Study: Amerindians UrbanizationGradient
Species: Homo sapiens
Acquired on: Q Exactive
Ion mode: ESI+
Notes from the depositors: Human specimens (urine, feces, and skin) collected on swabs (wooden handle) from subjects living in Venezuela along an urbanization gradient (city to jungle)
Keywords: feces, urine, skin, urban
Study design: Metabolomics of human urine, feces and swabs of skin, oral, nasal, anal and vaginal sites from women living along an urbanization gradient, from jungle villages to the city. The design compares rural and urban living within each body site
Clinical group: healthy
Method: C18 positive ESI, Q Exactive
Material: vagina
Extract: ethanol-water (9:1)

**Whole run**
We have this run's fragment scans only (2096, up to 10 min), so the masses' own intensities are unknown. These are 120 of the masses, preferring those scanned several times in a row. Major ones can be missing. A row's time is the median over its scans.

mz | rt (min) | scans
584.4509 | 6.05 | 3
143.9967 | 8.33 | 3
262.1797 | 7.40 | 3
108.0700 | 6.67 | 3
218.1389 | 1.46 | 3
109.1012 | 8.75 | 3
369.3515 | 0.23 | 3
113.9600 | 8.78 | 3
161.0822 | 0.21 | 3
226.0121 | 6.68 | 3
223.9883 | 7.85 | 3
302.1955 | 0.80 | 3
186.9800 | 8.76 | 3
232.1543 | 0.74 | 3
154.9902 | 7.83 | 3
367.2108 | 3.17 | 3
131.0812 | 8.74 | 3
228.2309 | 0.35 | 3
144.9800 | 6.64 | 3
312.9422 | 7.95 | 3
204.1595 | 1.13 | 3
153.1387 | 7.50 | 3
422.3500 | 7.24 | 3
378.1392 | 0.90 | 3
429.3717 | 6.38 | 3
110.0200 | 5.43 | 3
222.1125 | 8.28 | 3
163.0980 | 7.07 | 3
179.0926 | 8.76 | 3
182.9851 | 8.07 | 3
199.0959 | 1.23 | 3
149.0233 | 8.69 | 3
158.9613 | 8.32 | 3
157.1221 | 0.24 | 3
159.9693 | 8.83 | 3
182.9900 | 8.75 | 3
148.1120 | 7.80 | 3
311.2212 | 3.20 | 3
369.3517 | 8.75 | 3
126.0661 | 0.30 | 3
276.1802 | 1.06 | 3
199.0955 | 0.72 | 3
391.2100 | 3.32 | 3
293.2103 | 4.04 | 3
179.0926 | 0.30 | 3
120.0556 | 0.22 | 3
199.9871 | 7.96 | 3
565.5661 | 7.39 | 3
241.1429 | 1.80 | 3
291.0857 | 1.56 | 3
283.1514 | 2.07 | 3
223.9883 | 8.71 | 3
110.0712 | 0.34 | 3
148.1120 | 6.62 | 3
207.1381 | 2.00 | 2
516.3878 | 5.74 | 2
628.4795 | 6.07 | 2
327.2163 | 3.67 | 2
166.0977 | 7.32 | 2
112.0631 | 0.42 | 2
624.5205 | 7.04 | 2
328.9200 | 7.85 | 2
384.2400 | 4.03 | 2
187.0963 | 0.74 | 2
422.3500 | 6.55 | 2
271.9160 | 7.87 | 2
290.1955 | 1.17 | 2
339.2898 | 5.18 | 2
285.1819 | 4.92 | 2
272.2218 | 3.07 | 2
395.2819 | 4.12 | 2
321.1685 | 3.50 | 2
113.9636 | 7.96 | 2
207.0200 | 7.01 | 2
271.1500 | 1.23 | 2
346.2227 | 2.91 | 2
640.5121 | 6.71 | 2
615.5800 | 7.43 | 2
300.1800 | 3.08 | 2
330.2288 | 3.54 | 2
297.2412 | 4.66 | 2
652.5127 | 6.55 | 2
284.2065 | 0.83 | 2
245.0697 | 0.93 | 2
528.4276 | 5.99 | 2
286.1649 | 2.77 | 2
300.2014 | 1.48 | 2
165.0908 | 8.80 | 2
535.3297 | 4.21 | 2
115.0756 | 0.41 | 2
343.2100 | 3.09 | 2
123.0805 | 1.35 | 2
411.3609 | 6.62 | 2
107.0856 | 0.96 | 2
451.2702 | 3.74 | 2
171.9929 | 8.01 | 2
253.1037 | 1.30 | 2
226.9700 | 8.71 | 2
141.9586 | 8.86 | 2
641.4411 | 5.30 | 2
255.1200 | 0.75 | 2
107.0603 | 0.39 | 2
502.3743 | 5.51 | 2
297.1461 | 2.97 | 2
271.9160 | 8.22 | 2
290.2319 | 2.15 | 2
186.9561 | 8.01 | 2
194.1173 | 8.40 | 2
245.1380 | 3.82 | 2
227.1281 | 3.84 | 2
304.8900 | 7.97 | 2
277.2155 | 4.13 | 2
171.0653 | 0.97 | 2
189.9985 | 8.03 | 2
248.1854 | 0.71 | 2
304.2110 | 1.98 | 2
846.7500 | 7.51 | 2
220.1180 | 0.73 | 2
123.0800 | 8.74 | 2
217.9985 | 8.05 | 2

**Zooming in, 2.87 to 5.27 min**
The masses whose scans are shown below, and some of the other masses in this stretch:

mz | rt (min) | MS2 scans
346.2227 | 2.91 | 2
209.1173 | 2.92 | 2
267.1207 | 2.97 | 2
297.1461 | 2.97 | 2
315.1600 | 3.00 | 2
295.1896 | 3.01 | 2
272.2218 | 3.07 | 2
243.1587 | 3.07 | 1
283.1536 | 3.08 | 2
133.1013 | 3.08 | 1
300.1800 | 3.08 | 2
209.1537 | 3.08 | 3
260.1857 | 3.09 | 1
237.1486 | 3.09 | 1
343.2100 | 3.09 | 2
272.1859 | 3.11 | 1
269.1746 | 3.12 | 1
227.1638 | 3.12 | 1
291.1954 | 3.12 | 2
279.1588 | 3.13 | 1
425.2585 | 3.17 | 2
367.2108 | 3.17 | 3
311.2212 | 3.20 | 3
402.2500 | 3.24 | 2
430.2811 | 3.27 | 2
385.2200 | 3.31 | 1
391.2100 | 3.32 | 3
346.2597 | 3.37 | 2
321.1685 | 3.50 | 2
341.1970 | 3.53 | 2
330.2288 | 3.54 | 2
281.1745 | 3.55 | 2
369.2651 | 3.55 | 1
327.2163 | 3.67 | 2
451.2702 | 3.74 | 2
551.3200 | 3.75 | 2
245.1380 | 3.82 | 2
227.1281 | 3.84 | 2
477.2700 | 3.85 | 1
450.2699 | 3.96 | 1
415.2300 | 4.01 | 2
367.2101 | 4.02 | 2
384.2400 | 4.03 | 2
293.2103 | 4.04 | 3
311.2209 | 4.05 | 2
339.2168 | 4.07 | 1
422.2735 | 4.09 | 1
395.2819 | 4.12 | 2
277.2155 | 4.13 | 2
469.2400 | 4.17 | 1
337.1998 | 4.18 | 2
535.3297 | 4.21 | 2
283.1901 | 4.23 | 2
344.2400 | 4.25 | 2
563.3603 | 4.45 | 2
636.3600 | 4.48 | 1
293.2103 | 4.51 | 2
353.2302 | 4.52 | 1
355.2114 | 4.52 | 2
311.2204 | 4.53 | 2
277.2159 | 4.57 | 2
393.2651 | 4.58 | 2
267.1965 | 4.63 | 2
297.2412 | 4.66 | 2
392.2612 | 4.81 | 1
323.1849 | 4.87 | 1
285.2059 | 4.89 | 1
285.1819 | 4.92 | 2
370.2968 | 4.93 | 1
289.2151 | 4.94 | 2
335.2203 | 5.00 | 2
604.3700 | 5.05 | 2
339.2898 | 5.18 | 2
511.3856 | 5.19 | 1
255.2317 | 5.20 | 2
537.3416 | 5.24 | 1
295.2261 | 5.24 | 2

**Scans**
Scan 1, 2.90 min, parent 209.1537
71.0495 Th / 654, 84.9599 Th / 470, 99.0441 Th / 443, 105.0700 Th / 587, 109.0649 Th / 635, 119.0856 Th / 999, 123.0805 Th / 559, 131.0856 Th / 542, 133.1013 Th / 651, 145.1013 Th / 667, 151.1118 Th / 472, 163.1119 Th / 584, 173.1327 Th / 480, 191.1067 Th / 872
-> The ion is C13H21O2+.
Annotated peaks: 71.0495: C4H7O+ (loss of C9H14O); 99.0441: C5H7O2+ (loss of C8H14); 105.0700: C8H9+ (loss of C5H12O2); 109.0649: C7H9O+ (loss of C6H12O); 119.0856: C9H11+ (loss of C4H10O2); 131.0856: C10H11+; 145.1013: C11H13+; 151.1118: C10H15O+ (loss of C3H6O); 163.1119: C11H15O+ (loss of C2H6O); 173.1327: C13H17+ (loss of 2 H2O)

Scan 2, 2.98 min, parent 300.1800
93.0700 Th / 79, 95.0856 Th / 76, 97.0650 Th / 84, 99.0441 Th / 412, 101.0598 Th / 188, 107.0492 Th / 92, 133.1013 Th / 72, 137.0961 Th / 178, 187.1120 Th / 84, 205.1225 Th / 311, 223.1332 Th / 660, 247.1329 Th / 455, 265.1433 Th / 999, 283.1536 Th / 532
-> C15H26NO5+; most likely C15H22O5 as [M+NH4]+. No structure assigned.
Annotated peaks: 93.0700: C7H9+; 95.0856: C7H11+; 97.0650: C6H9O+; 99.0441: C5H7O2+; 101.0598: C5H9O2+ (loss of C10H17NO3); 107.0492: C7H7O+ (loss of C8H19NO4); 137.0961: C9H13O+ (loss of C6H13NO4); 187.1120: C13H15O+; 205.1225: C13H17O2+; 223.1332: C13H19O3+ (loss of C2H7NO2); 247.1329: C15H19O3+ (loss of 2 H2O + NH3); 265.1433: C15H21O4+ (loss of H2O + NH3); 283.1536: C15H23O5+ (loss of NH3)

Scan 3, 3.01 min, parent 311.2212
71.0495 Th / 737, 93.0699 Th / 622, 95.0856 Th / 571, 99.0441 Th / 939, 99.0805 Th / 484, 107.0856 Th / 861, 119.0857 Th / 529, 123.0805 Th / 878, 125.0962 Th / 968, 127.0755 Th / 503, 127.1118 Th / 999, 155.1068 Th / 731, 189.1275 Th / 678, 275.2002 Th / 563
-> The ion is C18H31O4+.
Annotated peaks: 71.0495: C4H7O+; 93.0699: C7H9+; 95.0856: C7H11+; 99.0441: C5H7O2+; 99.0805: C6H11O+; 107.0856: C8H11+; 119.0857: C9H11+ (loss of C9H20O4); 127.0755: C7H11O2+ (loss of C11H20O2); 127.1118: C8H15O+ (loss of C10H16O3); 155.1068: C9H15O2+ (loss of C9H16O2); 275.2002: C18H27O2+ (loss of 2 H2O)

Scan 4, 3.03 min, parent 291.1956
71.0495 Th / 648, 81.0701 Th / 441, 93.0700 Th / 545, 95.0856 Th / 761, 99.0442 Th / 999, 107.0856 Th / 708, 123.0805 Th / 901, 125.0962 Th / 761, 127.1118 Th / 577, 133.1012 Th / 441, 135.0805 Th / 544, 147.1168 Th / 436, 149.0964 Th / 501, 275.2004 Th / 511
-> The ion is C18H27O3+.
Annotated peaks: 71.0495: C4H7O+; 81.0701: C6H9+; 93.0700: C7H9+ (loss of C11H18O3); 95.0856: C7H11+ (loss of C11H16O3); 99.0442: C5H7O2+ (loss of C13H20O); 107.0856: C8H11+ (loss of C10H16O3); 127.1118: C8H15O+ (loss of C10H12O2); 147.1168: C11H15+ (loss of C7H12O3); 149.0964: C10H13O+ (loss of C8H14O2)

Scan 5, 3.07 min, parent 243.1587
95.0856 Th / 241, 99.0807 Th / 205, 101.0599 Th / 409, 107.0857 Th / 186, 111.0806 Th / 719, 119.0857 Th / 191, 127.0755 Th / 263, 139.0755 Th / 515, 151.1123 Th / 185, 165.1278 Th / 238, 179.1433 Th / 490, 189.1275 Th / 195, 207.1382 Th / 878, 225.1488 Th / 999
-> The ion is C13H23O4+.
Annotated peaks: 95.0856: C7H11+ (loss of C6H12O4); 99.0807: C6H11O+ (loss of C7H12O3); 101.0599: C5H9O2+ (loss of C8H14O2); 107.0857: C8H11+ (loss of C5H12O4); 111.0806: C7H11O+ (loss of C6H12O3); 119.0857: C9H11+; 127.0755: C7H11O2+ (loss of C6H12O2); 139.0755: C8H11O2+ (loss of C5H12O2); 151.1123: C10H15O+ (loss of C3H8O3); 165.1278: C11H17O+ (loss of C2H6O3); 179.1433: C12H19O+ (loss of CH2O2 + H2O); 189.1275: C13H17O+ (loss of 3 H2O); 207.1382: C13H19O2+ (loss of 2 H2O); 225.1488: C13H21O3+ (loss of H2O)

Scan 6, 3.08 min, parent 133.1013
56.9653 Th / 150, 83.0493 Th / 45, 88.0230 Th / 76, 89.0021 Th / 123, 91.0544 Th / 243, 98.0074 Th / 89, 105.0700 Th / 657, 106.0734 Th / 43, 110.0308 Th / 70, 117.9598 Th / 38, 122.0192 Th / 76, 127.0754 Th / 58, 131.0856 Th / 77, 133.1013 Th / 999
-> The ion is C10H13+. May be an in-source fragment.
Annotated peaks: 91.0544: C7H7+ (loss of C3H6); 105.0700: C8H9+ (loss of C2H4)

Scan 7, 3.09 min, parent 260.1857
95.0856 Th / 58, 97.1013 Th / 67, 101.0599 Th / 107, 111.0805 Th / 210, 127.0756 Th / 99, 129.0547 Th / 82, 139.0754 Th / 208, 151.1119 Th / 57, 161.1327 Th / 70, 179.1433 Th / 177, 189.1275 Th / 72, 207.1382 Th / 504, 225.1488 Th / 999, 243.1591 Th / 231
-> The ion is C13H26NO4+.
Annotated peaks: 95.0856: C7H11+ (loss of C6H15NO4); 97.1013: C7H13+ (loss of C6H13NO4); 101.0599: C5H9O2+ (loss of C8H17NO2); 111.0805: C7H11O+ (loss of C6H15NO3); 127.0756: C7H11O2+ (loss of C6H15NO2); 129.0547: C6H9O3+ (loss of C7H17NO); 139.0754: C8H11O2+; 151.1119: C10H15O+; 161.1327: C12H17+; 179.1433: C12H19O+; 189.1275: C13H17O+; 207.1382: C13H19O2+ (loss of 2 H2O + NH3); 225.1488: C13H21O3+ (loss of H2O + NH3); 243.1591: C13H23O4+ (loss of NH3)

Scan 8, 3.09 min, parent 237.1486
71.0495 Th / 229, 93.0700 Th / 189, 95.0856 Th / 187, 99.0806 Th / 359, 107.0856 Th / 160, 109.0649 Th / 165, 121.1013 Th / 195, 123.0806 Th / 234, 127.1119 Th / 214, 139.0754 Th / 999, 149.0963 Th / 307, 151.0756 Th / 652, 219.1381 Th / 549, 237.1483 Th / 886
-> The ion is C14H21O3+.
Annotated peaks: 71.0495: C4H7O+ (loss of C10H14O2); 93.0700: C7H9+ (loss of C7H12O3); 95.0856: C7H11+ (loss of C7H10O3); 99.0806: C6H11O+ (loss of C8H10O2); 107.0856: C8H11+ (loss of C6H10O3); 109.0649: C7H9O+ (loss of C7H12O2); 127.1119: C8H15O+ (loss of C6H6O2); 139.0754: C8H11O2+ (loss of C6H10O); 149.0963: C10H13O+ (loss of C4H8O2); 151.0756: C9H11O2+ (loss of C5H10O); 219.1381: C14H19O2+ (loss of H2O); 237.1483: C14H21O3+ precursor

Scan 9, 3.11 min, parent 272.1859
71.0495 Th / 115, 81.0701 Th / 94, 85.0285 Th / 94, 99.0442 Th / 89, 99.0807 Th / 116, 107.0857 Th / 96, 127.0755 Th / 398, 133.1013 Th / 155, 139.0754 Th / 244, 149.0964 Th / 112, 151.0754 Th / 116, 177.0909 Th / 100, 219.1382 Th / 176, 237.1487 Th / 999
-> The ion is C14H26NO4+.
Annotated peaks: 71.0495: C4H7O+; 81.0701: C6H9+ (loss of C8H17NO4); 85.0285: C4H5O2+ (loss of C10H21NO2); 99.0442: C5H7O2+ (loss of C9H19NO2); 99.0807: C6H11O+ (loss of C8H15NO3); 107.0857: C8H11+ (loss of C6H15NO4); 127.0755: C7H11O2+ (loss of C7H15NO2); 139.0754: C8H11O2+ (loss of C6H15NO2); 149.0964: C10H13O+; 177.0909: C11H13O2+; 219.1382: C14H19O2+ (loss of 2 H2O + NH3); 237.1487: C14H21O3+ (loss of H2O + NH3)

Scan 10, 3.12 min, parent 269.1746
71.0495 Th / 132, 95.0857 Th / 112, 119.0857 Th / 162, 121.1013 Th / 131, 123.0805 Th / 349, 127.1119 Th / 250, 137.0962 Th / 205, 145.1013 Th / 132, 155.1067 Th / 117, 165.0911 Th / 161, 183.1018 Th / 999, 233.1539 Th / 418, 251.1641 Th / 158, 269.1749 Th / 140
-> The ion is C15H25O4+.
Annotated peaks: 71.0495: C4H7O+ (loss of C11H18O3); 95.0857: C7H11+ (loss of C8H14O4); 119.0857: C9H11+ (loss of C6H14O4); 127.1119: C8H15O+ (loss of C7H10O3); 137.0962: C9H13O+ (loss of C6H12O3); 145.1013: C11H13+; 155.1067: C9H15O2+ (loss of C6H10O2); 165.0911: C10H13O2+ (loss of C5H12O2); 183.1018: C10H15O3+ (loss of C5H10O); 233.1539: C15H21O2+ (loss of 2 H2O); 251.1641: C15H23O3+ (loss of H2O); 269.1749: C15H25O4+ precursor

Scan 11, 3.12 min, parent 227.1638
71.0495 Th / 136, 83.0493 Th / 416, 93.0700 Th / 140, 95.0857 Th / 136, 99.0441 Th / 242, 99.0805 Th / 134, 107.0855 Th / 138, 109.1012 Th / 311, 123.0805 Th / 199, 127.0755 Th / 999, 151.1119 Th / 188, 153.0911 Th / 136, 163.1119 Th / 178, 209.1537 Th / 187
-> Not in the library, but it fragments like 7-methylidene-10-oxo-4-propan-2-ylundec-5-enoic acid (C=C(C=CC(CCC(=O)O)C(C)C)CCC(C)=O) offset by -26.0157 = -C2H2. 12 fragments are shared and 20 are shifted. That gives C13H22O3 ([M+H]+). Treat the relationship as a lead only.
Annotated peaks: 71.0495: C4H7O+ (loss of C9H16O2); 83.0493: C5H7O+ (loss of C8H16O2); 93.0700: C7H9+ (loss of C6H14O3); 95.0857: C7H11+ (loss of C6H12O3); 99.0441: C5H7O2+ (loss of C8H16O); 107.0855: C8H11+ (loss of C5H12O3); 109.1012: C8H13+ (loss of C5H10O3); 127.0755: C7H11O2+ (loss of C6H12O); 151.1119: C10H15O+ (loss of C3H8O2); 153.0911: C9H13O2+ (loss of C4H10O); 163.1119: C11H15O+; 209.1537: C13H21O2+ (loss of H2O)

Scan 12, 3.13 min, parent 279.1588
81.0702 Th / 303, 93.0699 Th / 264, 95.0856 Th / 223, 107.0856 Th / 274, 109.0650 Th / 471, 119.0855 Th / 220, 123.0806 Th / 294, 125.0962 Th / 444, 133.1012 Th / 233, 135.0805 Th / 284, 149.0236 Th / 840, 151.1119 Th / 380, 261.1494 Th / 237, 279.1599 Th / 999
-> The ion is C16H23O4+.
Annotated peaks: 81.0702: C6H9+ (loss of C10H14O4); 93.0699: C7H9+ (loss of C9H14O4); 95.0856: C7H11+ (loss of C9H12O4); 107.0856: C8H11+ (loss of C8H12O4); 109.0650: C7H9O+ (loss of C9H14O3); 119.0855: C9H11+ (loss of C7H12O4); 149.0236: C8H5O3+ (loss of C8H18O); 151.1119: C10H15O+ (loss of C6H8O3); 261.1494: C16H21O3+ (loss of H2O); 279.1599: C16H23O4+ precursor

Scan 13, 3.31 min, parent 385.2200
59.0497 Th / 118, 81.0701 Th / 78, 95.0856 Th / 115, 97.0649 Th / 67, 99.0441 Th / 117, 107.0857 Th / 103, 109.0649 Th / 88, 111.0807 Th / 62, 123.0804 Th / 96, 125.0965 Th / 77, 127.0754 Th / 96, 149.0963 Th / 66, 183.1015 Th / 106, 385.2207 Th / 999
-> The ion is C20H33O7+. Another ion of the same compound would help confirm this.
Annotated peaks: 59.0497: C3H7O+; 81.0701: C6H9+; 95.0856: C7H11+; 97.0649: C6H9O+; 99.0441: C5H7O2+; 107.0857: C8H11+; 109.0649: C7H9O+; 111.0807: C7H11O+; 127.0754: C7H11O2+; 149.0963: C10H13O+; 183.1015: C10H15O3+; 385.2207: C20H33O7+ precursor

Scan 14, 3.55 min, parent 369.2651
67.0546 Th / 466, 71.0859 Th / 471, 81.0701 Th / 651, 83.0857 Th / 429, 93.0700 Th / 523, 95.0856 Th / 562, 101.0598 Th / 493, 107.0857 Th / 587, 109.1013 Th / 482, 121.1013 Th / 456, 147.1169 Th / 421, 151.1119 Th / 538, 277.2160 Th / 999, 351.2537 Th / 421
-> Ion formula probably C21H37O5+.
Annotated peaks: 67.0546: C5H7+; 71.0859: C5H11+; 81.0701: C6H9+; 83.0857: C6H11+; 93.0700: C7H9+; 95.0856: C7H11+; 101.0598: C5H9O2+; 107.0857: C8H11+; 109.1013: C8H13+; 147.1169: C11H15+; 151.1119: C10H15O+; 277.2160: C18H29O2+ (loss of C3H8O3); 351.2537: C21H35O4+ (loss of H2O)

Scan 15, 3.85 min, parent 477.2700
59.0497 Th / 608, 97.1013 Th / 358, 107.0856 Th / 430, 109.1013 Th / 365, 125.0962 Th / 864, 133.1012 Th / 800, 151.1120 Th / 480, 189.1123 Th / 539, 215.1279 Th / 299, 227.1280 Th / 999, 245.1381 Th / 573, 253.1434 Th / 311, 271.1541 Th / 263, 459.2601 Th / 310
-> Ion formula probably C23H41O10+. Another ion of the same compound would help confirm this.
Annotated peaks: 59.0497: C3H7O+; 97.1013: C7H13+; 107.0856: C8H11+; 109.1013: C8H13+; 151.1120: C10H15O+; 189.1123: C9H17O4+; 215.1279: C11H19O4+; 227.1280: C12H19O4+; 245.1381: C12H21O5+; 253.1434: C14H21O4+; 271.1541: C14H23O5+; 459.2601: C23H39O9+ (loss of H2O)

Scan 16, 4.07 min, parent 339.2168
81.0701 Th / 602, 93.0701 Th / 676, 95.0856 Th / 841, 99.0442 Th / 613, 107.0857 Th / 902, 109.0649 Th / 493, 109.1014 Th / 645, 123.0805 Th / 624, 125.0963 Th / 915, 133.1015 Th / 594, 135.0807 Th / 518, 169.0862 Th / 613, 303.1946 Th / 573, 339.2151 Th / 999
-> The ion is C19H31O5+.
Annotated peaks: 81.0701: C6H9+; 93.0701: C7H9+; 95.0856: C7H11+; 99.0442: C5H7O2+; 107.0857: C8H11+; 109.0649: C7H9O+; 109.1014: C8H13+; 169.0862: C9H13O3+ (loss of C10H18O2); 303.1946: C19H27O3+ (loss of 2 H2O); 339.2151: C19H31O5+ precursor

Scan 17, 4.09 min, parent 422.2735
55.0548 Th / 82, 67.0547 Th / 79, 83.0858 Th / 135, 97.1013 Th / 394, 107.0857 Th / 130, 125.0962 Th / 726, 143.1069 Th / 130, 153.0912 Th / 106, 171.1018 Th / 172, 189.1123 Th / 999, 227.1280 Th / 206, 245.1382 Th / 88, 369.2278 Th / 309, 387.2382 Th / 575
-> C20H40NO8+; most likely C20H36O8 as [M+NH4]+. No structure assigned.
Annotated peaks: 55.0548: C4H7+; 67.0547: C5H7+; 83.0858: C6H11+; 97.1013: C7H13+; 107.0857: C8H11+; 143.1069: C8H15O2+; 153.0912: C9H13O2+; 171.1018: C9H15O3+; 189.1123: C9H17O4+; 227.1280: C12H19O4+; 245.1382: C12H21O5+ (loss of C8H19NO3); 369.2278: C20H33O6+ (loss of 2 H2O + NH3); 387.2382: C20H35O7+ (loss of H2O + NH3)

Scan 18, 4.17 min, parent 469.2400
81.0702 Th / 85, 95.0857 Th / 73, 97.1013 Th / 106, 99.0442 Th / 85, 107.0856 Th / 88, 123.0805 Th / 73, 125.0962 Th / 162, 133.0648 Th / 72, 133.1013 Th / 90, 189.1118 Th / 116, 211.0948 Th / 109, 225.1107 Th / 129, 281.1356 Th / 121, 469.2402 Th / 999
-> C22H38NaO9+; most likely C22H38O9 as [M+Na]+. No structure assigned.
Annotated peaks: 81.0702: C6H9+; 95.0857: C7H11+; 97.1013: C7H13+; 99.0442: C5H7O2+; 107.0856: C8H11+; 133.0648: C9H9O+; 189.1118: C9H17O4+; 211.0948: C9H16NaO4+; 225.1107: C10H18NaO4+; 281.1356: C13H22NaO5+ (loss of C9H16O4); 469.2402: C22H38NaO9+ precursor

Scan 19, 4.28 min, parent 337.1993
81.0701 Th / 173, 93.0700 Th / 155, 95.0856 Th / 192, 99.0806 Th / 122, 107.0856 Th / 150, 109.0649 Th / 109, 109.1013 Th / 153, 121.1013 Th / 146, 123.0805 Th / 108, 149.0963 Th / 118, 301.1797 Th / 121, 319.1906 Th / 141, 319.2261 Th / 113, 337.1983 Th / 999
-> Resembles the [M+H-2H2O]+ spectrum of FA 18:2;O3 (m/z 293.2111); the precursor differs by +CO2. 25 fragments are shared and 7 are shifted. Ion formula C19H29O5+. Treat the relationship as a lead only.
Annotated peaks: 81.0701: C6H9+; 93.0700: C7H9+; 95.0856: C7H11+; 107.0856: C8H11+; 109.0649: C7H9O+; 109.1013: C8H13+; 149.0963: C10H13O+ (loss of C9H16O4); 301.1797: C19H25O3+ (loss of 2 H2O); 319.1906: C19H27O4+ (loss of H2O); 337.1983: C19H29O5+ precursor

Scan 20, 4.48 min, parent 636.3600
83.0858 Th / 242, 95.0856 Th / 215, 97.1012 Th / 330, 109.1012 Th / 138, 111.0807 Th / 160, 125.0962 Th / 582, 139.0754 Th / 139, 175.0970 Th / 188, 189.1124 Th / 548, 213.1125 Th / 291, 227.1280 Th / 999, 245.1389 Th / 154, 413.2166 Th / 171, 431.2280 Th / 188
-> C30H54NO13+; most likely C30H50O13 as [M+NH4]+. No structure assigned.
Annotated peaks: 83.0858: C6H11+; 95.0856: C7H11+; 97.1012: C7H13+; 109.1012: C8H13+; 111.0807: C7H11O+; 139.0754: C8H11O2+; 175.0970: C8H15O4+; 189.1124: C9H17O4+; 213.1125: C11H17O4+; 227.1280: C12H19O4+; 245.1389: C12H21O5+; 413.2166: C21H33O8+; 431.2280: C21H35O9+

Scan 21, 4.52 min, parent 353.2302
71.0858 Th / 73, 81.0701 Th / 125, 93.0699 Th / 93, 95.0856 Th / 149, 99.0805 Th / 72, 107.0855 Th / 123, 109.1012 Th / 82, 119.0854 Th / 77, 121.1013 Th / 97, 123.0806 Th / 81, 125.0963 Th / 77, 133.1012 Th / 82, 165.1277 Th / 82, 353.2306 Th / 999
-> The ion is C20H33O5+. Another ion of the same compound would help confirm this.
Annotated peaks: 71.0858: C5H11+; 81.0701: C6H9+; 93.0699: C7H9+; 95.0856: C7H11+; 99.0805: C6H11O+; 107.0855: C8H11+; 109.1012: C8H13+; 119.0854: C9H11+; 165.1277: C11H17O+ (loss of C9H16O4); 353.2306: C20H33O5+ precursor

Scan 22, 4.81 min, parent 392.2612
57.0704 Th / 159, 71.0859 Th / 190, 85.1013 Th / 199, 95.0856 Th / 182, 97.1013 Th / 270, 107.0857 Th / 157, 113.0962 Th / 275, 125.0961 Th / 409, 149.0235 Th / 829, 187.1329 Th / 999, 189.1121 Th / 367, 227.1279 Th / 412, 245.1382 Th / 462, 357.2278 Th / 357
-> The ion is C17H39NNaO7+. Another ion of the same compound would help confirm this.
Annotated peaks: 57.0704: C4H9+; 71.0859: C5H11+; 85.1013: C6H13+; 95.0856: C7H11+; 97.1013: C7H13+; 107.0857: C8H11+; 113.0962: C7H13O+; 187.1329: C10H19O3+; 189.1121: C9H17O4+

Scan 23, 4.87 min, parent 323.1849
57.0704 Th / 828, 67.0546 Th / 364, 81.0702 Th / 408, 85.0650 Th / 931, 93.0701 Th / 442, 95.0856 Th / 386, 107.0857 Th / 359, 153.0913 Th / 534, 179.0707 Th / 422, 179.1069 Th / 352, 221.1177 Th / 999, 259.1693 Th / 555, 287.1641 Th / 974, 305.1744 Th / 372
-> The ion is C18H27O5+. Another ion of the same compound would help confirm this.
Annotated peaks: 57.0704: C4H9+; 67.0546: C5H7+; 81.0702: C6H9+; 85.0650: C5H9O+; 93.0701: C7H9+; 95.0856: C7H11+; 107.0857: C8H11+; 153.0913: C9H13O2+ (loss of C9H14O3); 179.0707: C10H11O3+ (loss of C8H16O2); 179.1069: C11H15O2+ (loss of C7H12O3); 221.1177: C13H17O3+ (loss of C5H10O2); 259.1693: C17H23O2+ (loss of CH2O2 + H2O); 287.1641: C18H23O3+ (loss of 2 H2O); 305.1744: C18H25O4+ (loss of H2O)

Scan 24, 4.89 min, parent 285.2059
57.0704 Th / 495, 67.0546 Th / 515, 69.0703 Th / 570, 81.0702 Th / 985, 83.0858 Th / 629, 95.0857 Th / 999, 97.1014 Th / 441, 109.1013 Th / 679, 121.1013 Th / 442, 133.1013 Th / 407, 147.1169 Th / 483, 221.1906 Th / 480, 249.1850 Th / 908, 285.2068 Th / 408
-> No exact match. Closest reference: Neodihydroprotolichesterinic acid, CC1C(=O)OC(CCCCCCCCCC(C)(C)C)C1C(=O)O ([M+H]+ 327.2530), shifted by -42.0470 (-C3H6). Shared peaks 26, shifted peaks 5. Formula C16H28O4, [M+H]+. The scaffold is a hypothesis.
Annotated peaks: 57.0704: C4H9+; 67.0546: C5H7+; 69.0703: C5H9+; 81.0702: C6H9+; 83.0858: C6H11+; 95.0857: C7H11+ (loss of C9H18O4); 97.1014: C7H13+ (loss of C9H16O4); 109.1013: C8H13+ (loss of C8H16O4); 147.1169: C11H15+; 221.1906: C15H25O+ (loss of CH2O2 + H2O); 249.1850: C16H25O2+ (loss of 2 H2O); 285.2068: C16H29O4+ precursor

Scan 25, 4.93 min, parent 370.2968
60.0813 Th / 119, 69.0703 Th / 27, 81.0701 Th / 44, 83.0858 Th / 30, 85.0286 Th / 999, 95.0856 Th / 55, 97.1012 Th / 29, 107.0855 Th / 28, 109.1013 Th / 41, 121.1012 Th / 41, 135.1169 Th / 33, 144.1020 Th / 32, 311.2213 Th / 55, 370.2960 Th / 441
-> CAR 14:1, C21H39NO4, [M+H]+; acylcarnitine by its class-specific fragments. Double-bond position and branching are not determined.
Annotated peaks: 60.0813: C3H10N+; 81.0701: C6H9+; 85.0286: C4H5O2+; 95.0856: C7H11+; 109.1013: C8H13+; 311.2213: C18H31O4+ (loss of C3H9N); 370.2960: C21H40NO4+ precursor

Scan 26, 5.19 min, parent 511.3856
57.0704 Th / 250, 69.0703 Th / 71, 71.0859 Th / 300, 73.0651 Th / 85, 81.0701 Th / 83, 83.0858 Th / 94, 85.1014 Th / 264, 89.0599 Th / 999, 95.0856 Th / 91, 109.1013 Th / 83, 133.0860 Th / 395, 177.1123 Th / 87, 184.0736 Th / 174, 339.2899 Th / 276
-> C26H55O9+; most likely C26H54O9 as [M+H]+. No structure assigned.
Ranked candidates for C26H54O9 [M+H]+: 43% CCCCCCCCCCOCCOCCOCCOCCOCCOCCOCCOCCO; 57% something else
Annotated peaks: 57.0704: C4H9+; 69.0703: C5H9+; 71.0859: C5H11+; 73.0651: C4H9O+; 81.0701: C6H9+; 83.0858: C6H11+; 85.1014: C6H13+; 89.0599: C4H9O2+; 95.0856: C7H11+; 109.1013: C8H13+; 177.1123: C8H17O4+

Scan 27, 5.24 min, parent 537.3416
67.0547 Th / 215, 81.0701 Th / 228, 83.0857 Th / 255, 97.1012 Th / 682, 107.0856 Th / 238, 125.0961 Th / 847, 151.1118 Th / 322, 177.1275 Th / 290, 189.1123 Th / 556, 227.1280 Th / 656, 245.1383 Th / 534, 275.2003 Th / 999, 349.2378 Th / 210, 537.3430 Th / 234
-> The ion is best explained as C30H49O8+.
Annotated peaks: 67.0547: C5H7+; 81.0701: C6H9+; 83.0857: C6H11+; 97.1012: C7H13+; 107.0856: C8H11+; 151.1118: C10H15O+; 177.1275: C12H17O+; 189.1123: C9H17O4+; 227.1280: C12H19O4+; 245.1383: C12H21O5+; 275.2003: C18H27O2+; 349.2378: C21H33O4+ (loss of C9H16O4); 537.3430: C30H49O8+ precursor

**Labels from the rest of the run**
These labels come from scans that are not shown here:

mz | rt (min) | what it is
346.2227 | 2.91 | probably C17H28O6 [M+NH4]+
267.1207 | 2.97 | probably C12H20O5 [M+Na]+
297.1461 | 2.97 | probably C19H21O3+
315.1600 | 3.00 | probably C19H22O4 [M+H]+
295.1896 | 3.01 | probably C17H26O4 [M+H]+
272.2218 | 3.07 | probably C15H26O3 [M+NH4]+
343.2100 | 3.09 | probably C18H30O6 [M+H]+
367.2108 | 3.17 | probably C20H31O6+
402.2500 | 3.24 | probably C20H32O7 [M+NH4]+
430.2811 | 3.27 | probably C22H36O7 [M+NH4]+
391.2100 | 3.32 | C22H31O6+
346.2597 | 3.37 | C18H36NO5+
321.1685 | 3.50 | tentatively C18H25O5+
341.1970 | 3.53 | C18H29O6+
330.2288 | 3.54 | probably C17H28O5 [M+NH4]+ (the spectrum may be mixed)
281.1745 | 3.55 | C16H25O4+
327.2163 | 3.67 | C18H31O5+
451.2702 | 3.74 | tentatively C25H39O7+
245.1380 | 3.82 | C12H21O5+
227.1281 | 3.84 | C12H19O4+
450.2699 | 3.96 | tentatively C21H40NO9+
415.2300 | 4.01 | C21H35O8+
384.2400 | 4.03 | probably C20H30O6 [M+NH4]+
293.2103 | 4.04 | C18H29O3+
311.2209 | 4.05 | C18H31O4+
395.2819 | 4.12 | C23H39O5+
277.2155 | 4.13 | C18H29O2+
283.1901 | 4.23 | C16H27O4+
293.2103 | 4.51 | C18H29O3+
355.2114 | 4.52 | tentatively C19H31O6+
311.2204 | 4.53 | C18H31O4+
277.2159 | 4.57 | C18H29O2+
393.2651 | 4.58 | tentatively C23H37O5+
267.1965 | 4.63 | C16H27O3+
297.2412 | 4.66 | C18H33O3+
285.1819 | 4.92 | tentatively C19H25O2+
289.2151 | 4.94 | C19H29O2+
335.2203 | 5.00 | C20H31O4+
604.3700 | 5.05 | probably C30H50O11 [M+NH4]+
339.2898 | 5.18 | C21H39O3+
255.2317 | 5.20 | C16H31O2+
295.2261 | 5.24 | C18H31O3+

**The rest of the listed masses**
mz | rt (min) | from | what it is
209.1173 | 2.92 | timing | probably [M+H-2H2O]+ of the molecule that gives 267.1207 (C12H20O5)
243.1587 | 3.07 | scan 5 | C13H23O4+
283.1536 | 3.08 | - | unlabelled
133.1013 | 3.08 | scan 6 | C10H13+
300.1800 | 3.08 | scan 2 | probably C15H22O5 [M+NH4]+
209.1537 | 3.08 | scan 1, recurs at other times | C13H21O2+ (perhaps background, or a peak's tail)
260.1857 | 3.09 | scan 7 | C13H26NO4+
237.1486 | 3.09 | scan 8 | C14H21O3+
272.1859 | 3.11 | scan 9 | C14H26NO4+
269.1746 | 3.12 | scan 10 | C15H25O4+
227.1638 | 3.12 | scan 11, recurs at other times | probably C13H22O3 [M+H]+ (perhaps background, or a peak's tail)
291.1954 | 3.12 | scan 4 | C18H27O3+
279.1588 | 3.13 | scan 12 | C16H23O4+
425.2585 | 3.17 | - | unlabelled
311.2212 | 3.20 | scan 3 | C18H31O4+
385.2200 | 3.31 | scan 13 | probably C20H33O7+
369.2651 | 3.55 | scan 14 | tentatively C21H37O5+
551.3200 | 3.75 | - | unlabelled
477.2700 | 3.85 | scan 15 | tentatively C23H41O10+
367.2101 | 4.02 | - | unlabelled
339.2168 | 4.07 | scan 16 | C19H31O5+
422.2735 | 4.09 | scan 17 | probably C20H36O8 [M+NH4]+
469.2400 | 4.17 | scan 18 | probably C22H38O9 [M+Na]+
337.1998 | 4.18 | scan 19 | C19H29O5+
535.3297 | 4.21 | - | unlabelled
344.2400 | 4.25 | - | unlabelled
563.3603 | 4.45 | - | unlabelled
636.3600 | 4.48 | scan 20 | probably C30H50O13 [M+NH4]+
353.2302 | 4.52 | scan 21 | probably C20H33O5+
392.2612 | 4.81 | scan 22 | probably C17H39NNaO7+
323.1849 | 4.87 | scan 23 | probably C18H27O5+
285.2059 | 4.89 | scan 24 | probably C16H28O4 [M+H]+
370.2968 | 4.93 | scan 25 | CAR 14:1, C21H39NO4 [M+H]+
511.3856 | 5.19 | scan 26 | probably C26H54O9 [M+H]+
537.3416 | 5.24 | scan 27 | C30H49O8+

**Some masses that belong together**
- At 2.97 min, 2 masses probably come from one molecule, C12H20O5: 267.1207 [M+Na]+ and 209.1173 [M+H-2H2O]+.